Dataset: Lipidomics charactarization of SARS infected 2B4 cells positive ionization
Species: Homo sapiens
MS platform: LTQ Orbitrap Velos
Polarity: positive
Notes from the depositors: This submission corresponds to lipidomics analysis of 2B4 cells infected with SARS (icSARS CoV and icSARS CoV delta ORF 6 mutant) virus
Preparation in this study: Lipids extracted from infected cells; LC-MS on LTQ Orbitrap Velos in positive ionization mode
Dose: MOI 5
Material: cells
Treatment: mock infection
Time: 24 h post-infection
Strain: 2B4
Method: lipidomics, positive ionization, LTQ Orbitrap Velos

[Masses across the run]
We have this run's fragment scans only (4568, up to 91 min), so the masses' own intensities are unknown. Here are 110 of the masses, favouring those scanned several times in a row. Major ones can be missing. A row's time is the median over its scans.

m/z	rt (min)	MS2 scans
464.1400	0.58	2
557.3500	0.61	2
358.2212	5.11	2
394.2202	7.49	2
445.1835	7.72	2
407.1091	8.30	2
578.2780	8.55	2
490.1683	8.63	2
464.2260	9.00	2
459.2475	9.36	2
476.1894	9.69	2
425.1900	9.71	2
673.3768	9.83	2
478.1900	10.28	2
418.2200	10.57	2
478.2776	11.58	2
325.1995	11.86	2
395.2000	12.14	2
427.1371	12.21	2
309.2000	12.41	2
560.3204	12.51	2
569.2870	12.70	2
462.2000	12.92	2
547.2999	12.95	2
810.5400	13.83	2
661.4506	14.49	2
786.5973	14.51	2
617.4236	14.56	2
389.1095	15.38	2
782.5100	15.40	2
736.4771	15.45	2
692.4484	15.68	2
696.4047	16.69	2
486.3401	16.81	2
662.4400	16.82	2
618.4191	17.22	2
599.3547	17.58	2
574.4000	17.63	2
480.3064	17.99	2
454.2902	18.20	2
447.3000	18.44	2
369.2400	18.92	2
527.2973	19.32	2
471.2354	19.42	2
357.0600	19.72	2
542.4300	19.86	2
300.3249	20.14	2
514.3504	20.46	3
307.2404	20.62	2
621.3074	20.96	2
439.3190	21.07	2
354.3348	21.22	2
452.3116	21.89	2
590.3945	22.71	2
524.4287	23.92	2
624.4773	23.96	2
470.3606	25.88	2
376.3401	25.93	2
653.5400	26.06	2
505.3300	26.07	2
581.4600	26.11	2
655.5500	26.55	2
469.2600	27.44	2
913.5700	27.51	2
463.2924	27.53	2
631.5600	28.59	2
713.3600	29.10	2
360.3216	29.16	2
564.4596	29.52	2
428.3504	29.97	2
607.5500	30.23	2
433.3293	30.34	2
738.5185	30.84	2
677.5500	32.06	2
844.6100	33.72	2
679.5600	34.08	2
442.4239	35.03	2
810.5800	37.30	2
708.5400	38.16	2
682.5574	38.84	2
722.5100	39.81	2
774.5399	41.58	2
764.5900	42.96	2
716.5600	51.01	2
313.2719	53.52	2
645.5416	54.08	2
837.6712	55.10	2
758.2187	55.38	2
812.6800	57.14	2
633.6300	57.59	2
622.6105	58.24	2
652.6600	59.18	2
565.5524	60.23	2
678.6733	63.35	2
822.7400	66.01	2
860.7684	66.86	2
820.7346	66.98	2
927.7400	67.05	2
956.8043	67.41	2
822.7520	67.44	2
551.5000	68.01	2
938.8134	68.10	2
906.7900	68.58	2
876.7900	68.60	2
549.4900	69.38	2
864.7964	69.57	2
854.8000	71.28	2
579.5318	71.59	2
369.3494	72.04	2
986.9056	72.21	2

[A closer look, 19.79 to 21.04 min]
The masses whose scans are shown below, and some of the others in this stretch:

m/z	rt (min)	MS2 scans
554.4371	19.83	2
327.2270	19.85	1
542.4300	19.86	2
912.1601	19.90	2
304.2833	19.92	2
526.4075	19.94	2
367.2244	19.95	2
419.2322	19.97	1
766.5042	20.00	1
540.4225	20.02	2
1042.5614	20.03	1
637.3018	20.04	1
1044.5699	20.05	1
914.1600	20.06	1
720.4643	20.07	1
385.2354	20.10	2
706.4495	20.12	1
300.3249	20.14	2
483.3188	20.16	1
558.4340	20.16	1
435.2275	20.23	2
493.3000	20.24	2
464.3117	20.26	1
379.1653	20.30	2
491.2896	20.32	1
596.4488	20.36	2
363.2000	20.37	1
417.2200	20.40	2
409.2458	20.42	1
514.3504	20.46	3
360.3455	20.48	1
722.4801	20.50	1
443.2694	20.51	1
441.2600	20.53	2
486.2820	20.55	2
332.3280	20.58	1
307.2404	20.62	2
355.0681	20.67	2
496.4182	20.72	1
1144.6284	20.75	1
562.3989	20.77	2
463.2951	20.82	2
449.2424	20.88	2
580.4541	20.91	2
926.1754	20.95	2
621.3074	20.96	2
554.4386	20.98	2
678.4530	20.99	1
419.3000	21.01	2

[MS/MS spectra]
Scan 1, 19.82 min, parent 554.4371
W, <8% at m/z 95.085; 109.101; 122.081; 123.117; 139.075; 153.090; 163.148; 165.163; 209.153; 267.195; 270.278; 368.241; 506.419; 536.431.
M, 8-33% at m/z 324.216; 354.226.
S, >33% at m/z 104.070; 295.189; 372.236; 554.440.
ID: Low-mass fragments fit 109.101 C8H13+, 104.070 C4H10NO2+. Ranked ion formulas (unconfirmed): C32H60NO6+ 0.47. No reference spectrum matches.

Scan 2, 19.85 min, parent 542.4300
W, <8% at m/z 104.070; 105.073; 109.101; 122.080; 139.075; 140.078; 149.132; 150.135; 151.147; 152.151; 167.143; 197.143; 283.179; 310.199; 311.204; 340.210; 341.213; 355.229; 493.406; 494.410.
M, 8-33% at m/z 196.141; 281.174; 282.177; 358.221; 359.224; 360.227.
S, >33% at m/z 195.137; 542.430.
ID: Low-mass fragments fit 151.147 C11H19+, 109.101 C8H13+, 104.070 C4H10NO2+. Formula: undetermined. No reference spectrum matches.

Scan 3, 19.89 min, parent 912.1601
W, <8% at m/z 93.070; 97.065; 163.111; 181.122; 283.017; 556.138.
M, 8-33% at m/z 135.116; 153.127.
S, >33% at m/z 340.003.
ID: Tentatively 3-Hydroxy-3-methylglutaryl-CoA, CC(O)(CC(=O)O)CC(=O)SCCNC(=O)CCNC(=O)C(O)C(C)(C)COP(=O)(O)OP(=O)(O)OCC1OC(n2cnc3c(N)ncnc32)C(O)C1OP(=O)(O)O or a related isomer (C27H44N7O20P3S, [M+H]+).
Structure candidates for C27H44N7O20P3S [M+H]+, most likely first:
  3-Hydroxy-3-methylglutaryl-CoA, CC(O)(CC(=O)O)CC(=O)SCCNC(=O)CCNC(=O)C(O)C(C)(C)COP(=O)(O)OP(=O)(O)OCC1OC(n2cnc3c(N)ncnc32)C(O)C1OP(=O)(O)O 0.38
  none of these 0.62
Assigned peaks:
  m/z 135.116 C10H15+

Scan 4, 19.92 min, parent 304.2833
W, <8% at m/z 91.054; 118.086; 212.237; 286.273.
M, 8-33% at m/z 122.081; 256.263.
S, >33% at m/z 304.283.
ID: Tentatively N,N-bis(2-hydroxyethyl)tridecan-1-amine oxide, CCCCCCCCCCCCC[N+]([O-])(CCO)CCO or a related isomer (C17H37NO3, [M+H]+). Class: Organonitrogen compounds.
Structure candidates for C17H37NO3 [M+H]+, most likely first:
  N,N-bis(2-hydroxyethyl)tridecan-1-amine oxide, CCCCCCCCCCCCC[N+]([O-])(CCO)CCO 0.39
  none of these 0.61
Assigned peaks:
  m/z 91.054 C7H7+
  m/z 118.086 C5H12NO2+
  m/z 122.081 C4H12NO3+
  m/z 212.237 C14H30N+
  m/z 256.263 C16H34NO+
  m/z 286.273 C17H36NO2+
  m/z 304.283 precursor

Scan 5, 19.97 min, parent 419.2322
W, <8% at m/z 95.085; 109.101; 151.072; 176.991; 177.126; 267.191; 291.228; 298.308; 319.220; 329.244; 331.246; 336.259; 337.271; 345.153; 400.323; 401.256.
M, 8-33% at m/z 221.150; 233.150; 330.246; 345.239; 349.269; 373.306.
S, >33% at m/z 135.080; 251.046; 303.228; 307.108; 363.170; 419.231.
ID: C24H36O4P+; most likely C24H35O4P as [M+H]+. No structure assigned.
Assigned peaks:
  m/z 135.080 C9H11O+
  m/z 251.046 C12H12O4P+
  m/z 307.108 C16H20O4P+
  m/z 363.170 C20H28O4P+
  m/z 419.231 precursor

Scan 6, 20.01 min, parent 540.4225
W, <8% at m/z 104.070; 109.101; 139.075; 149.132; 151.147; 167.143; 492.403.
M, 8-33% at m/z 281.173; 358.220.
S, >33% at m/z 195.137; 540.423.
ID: Tentative composition C31H58NO6+.
Assigned peaks:
  m/z 104.070 C4H10NO2+
  m/z 109.101 C8H13+
  m/z 139.075 C8H11O2+
  m/z 151.147 C11H19+
  m/z 195.137 C12H19O2+
  m/z 281.173 C16H25O4+
  m/z 358.220 C18H32NO6+
  m/z 492.403 C30H54NO4+
  m/z 540.423 precursor

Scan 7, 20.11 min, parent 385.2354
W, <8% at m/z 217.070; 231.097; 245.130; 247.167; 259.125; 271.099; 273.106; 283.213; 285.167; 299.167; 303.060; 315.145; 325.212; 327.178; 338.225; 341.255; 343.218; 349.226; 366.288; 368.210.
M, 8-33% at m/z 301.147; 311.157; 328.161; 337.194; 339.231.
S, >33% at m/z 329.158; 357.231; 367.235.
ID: Tentative composition C24H33O4+. A better scan would help confirm this. Much of the strong signal is not assigned to this ion.

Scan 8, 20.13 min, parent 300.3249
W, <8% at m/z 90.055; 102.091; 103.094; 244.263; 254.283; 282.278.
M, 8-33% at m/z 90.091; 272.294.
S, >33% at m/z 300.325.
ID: The ion is C19H42NO+.
Assigned peaks:
  m/z 90.091 C4H12NO+
  m/z 102.091 C5H12NO+
  m/z 244.263 C15H34NO+
  m/z 254.283 C17H36N+
  m/z 272.294 C17H38NO+
  m/z 300.325 precursor

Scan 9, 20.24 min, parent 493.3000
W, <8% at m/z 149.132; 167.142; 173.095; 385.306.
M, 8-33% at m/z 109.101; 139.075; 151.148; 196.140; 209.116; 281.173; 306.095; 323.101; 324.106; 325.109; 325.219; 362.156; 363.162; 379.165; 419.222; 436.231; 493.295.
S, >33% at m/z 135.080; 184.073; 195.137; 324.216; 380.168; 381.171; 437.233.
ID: Low-mass fragments fit 167.142 C11H19O+, 151.148 C11H19+, 149.132 C11H17+, 135.080 C9H11O+, 109.101 C8H13+. Formula: undetermined. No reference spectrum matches.

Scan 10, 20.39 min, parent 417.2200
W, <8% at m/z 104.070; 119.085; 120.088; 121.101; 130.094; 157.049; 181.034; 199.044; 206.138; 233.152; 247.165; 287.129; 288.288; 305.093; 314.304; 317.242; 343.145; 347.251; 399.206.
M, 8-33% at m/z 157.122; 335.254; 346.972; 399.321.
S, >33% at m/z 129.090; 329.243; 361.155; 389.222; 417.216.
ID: Low-mass fragments fit 157.122 C9H17O2+, 129.090 C7H13O2+, 121.101 C9H13+, 119.085 C9H11+. Formula: undetermined. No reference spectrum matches.

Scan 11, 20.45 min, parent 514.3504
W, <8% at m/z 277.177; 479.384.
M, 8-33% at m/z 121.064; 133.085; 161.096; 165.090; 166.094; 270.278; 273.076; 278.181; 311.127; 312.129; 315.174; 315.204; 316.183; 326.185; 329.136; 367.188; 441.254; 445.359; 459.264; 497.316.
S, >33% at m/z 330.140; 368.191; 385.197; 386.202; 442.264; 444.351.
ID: Tentative composition C31H48NO5+. A better scan would help confirm this. Much of the strong signal is not assigned to this ion.

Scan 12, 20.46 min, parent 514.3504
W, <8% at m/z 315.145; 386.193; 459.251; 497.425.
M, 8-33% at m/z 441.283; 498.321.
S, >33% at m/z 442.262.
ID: Tentative composition C31H48NO5+. A better scan would help confirm this.

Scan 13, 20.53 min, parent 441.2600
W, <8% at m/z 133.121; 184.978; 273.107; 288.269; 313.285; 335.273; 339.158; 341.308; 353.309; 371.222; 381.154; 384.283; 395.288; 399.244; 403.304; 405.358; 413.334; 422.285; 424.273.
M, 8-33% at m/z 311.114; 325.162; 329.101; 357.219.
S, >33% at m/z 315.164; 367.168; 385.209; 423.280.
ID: The ion is C27H37O5+. A better scan would help confirm this. Much of the strong signal is not assigned to this ion.

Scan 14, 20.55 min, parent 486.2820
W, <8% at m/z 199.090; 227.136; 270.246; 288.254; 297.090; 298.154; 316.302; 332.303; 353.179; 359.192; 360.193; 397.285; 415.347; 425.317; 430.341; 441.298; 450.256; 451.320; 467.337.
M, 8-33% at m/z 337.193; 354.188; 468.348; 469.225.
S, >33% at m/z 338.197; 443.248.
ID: Tentative composition C28H40NO6+. A better scan would help confirm this.

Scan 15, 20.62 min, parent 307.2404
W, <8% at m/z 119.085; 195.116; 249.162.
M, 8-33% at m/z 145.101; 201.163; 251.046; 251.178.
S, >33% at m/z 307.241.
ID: Precursor loses C4H8 to 251.178. Low-mass fragments fit 145.101 C11H13+. Formula: undetermined. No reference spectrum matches.

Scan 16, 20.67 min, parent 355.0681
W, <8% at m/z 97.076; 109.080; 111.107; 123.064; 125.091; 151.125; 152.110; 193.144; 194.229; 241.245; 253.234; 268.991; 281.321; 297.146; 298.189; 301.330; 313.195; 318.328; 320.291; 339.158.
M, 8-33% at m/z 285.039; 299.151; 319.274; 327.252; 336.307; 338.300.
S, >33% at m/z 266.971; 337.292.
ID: Reads as siloxane background ion. A better scan would help confirm this.

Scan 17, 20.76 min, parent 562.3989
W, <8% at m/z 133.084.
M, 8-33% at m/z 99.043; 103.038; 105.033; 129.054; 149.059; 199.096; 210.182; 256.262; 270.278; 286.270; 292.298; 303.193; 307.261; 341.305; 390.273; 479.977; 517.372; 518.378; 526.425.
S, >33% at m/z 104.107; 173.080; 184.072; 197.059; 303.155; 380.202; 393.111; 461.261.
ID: Low-mass fragments fit 129.054 C6H9O3+, 104.107 C5H14NO+, 103.038 C4H7O3+. Often a marker: 104.107 (choline); isomers are possible. Formula: undetermined. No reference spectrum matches.

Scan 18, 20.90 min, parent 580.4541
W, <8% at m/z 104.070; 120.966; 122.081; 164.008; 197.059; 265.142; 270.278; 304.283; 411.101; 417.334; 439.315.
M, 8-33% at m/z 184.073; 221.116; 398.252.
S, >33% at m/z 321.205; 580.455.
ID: Level 4: C34H61NO6 | [M+H]+.
Assigned peaks:
  m/z 104.070 C4H10NO2+
  m/z 221.116 C13H17O3+
  m/z 265.142 C15H21O4+
  m/z 321.205 C19H29O4+
  m/z 398.252 C21H36NO6+
  m/z 580.455 precursor

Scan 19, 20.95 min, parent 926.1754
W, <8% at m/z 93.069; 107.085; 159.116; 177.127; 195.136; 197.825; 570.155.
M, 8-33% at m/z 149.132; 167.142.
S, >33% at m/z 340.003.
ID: Low-mass fragments fit 167.142 C11H19O+, 159.116 C12H15+, 149.132 C11H17+. Formula: undetermined. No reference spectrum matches.

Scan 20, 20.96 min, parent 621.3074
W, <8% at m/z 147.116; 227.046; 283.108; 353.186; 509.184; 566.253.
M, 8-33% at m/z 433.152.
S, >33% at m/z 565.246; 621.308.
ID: Tentative composition C33H51O7P2+. The call may need more than this one scan.
Assigned peaks:
  m/z 433.152 C19H31O7P2+
  m/z 565.246 C29H43O7P2+
  m/z 621.308 precursor

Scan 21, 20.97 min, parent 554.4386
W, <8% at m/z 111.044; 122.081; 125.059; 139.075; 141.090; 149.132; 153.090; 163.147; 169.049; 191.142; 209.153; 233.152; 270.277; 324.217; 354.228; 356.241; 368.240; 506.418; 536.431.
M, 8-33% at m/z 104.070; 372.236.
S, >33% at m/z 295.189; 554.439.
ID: The ion is C32H60NO6+.
Assigned peaks:
  m/z 104.070 C4H10NO2+
  m/z 122.081 C4H12NO3+
  m/z 125.059 C7H9O2+
  m/z 139.075 C8H11O2+
  m/z 149.132 C11H17+
  m/z 153.090 C9H13O2+
  m/z 163.147 C12H19+
  m/z 191.142 C13H19O+
  m/z 209.153 C13H21O2+
  m/z 295.189 C17H27O4+
  m/z 324.217 C18H30NO4+
  m/z 372.236 C19H34NO6+
  m/z 506.418 C31H56NO4+
  m/z 536.431 C32H58NO5+
  m/z 554.439 precursor

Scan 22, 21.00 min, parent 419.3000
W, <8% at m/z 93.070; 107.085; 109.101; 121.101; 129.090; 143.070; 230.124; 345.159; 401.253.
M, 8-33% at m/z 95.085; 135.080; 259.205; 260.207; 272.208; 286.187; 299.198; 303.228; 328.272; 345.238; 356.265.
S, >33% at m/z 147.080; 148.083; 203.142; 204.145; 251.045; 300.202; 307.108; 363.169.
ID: Low-mass fragments fit 143.070 C7H11O3+, 135.080 C9H11O+, 121.101 C9H13+, 109.101 C8H13+, 107.085 C8H11+, 95.085 C7H11+, 93.070 C7H9+. Formula: undetermined. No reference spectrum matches.

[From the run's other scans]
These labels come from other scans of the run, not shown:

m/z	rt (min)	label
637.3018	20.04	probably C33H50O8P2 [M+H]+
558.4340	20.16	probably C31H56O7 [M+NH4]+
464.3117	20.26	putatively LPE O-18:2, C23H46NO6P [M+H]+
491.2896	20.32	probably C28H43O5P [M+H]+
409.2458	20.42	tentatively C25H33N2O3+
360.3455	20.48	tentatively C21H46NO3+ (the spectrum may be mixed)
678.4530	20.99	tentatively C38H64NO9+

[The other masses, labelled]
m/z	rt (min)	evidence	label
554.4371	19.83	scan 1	unlabelled
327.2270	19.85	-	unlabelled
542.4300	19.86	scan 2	unlabelled
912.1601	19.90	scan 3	tentatively 3-Hydroxy-3-methylglutaryl-CoA or an isomer, C27H44N7O20P3S [M+H]+
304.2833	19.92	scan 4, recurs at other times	tentatively N,N-bis(2-hydroxyethyl)tridecan-1-amine oxide or an isomer, C17H37NO3 [M+H]+, usually a lab contaminant (perhaps background, or a peak's tail)
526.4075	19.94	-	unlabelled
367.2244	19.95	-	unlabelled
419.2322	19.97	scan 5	probably C24H35O4P [M+H]+
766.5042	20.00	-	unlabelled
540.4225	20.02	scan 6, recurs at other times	tentatively C31H58NO6+ (perhaps background, or a peak's tail)
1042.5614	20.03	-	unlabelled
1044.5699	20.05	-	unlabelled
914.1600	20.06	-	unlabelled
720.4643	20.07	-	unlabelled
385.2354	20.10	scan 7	tentatively C24H33O4+ (the spectrum may be mixed)
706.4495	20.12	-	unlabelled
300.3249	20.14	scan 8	C19H42NO+
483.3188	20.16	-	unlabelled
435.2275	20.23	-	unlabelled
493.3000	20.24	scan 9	unlabelled
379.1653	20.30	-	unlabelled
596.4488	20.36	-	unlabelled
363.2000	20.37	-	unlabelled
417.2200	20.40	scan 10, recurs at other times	unlabelled (perhaps background, or a peak's tail)
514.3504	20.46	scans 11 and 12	tentatively C31H48NO5+ (the spectrum may be mixed)
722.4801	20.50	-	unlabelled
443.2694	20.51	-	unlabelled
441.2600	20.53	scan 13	probably C27H37O5+ (the spectrum may be mixed)
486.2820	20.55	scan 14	tentatively C28H40NO6+
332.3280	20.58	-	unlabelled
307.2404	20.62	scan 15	unlabelled
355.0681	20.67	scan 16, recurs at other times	probably a siloxane background ion (perhaps background, or a peak's tail)
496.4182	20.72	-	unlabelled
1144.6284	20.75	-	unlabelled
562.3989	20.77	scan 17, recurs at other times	unlabelled (perhaps background, or a peak's tail)
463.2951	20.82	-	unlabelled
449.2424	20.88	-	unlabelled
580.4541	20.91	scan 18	probably C34H61NO6 [M+H]+
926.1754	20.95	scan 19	unlabelled
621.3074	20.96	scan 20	tentatively C33H51O7P2+
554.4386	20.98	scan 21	C32H60NO6+
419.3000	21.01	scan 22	unlabelled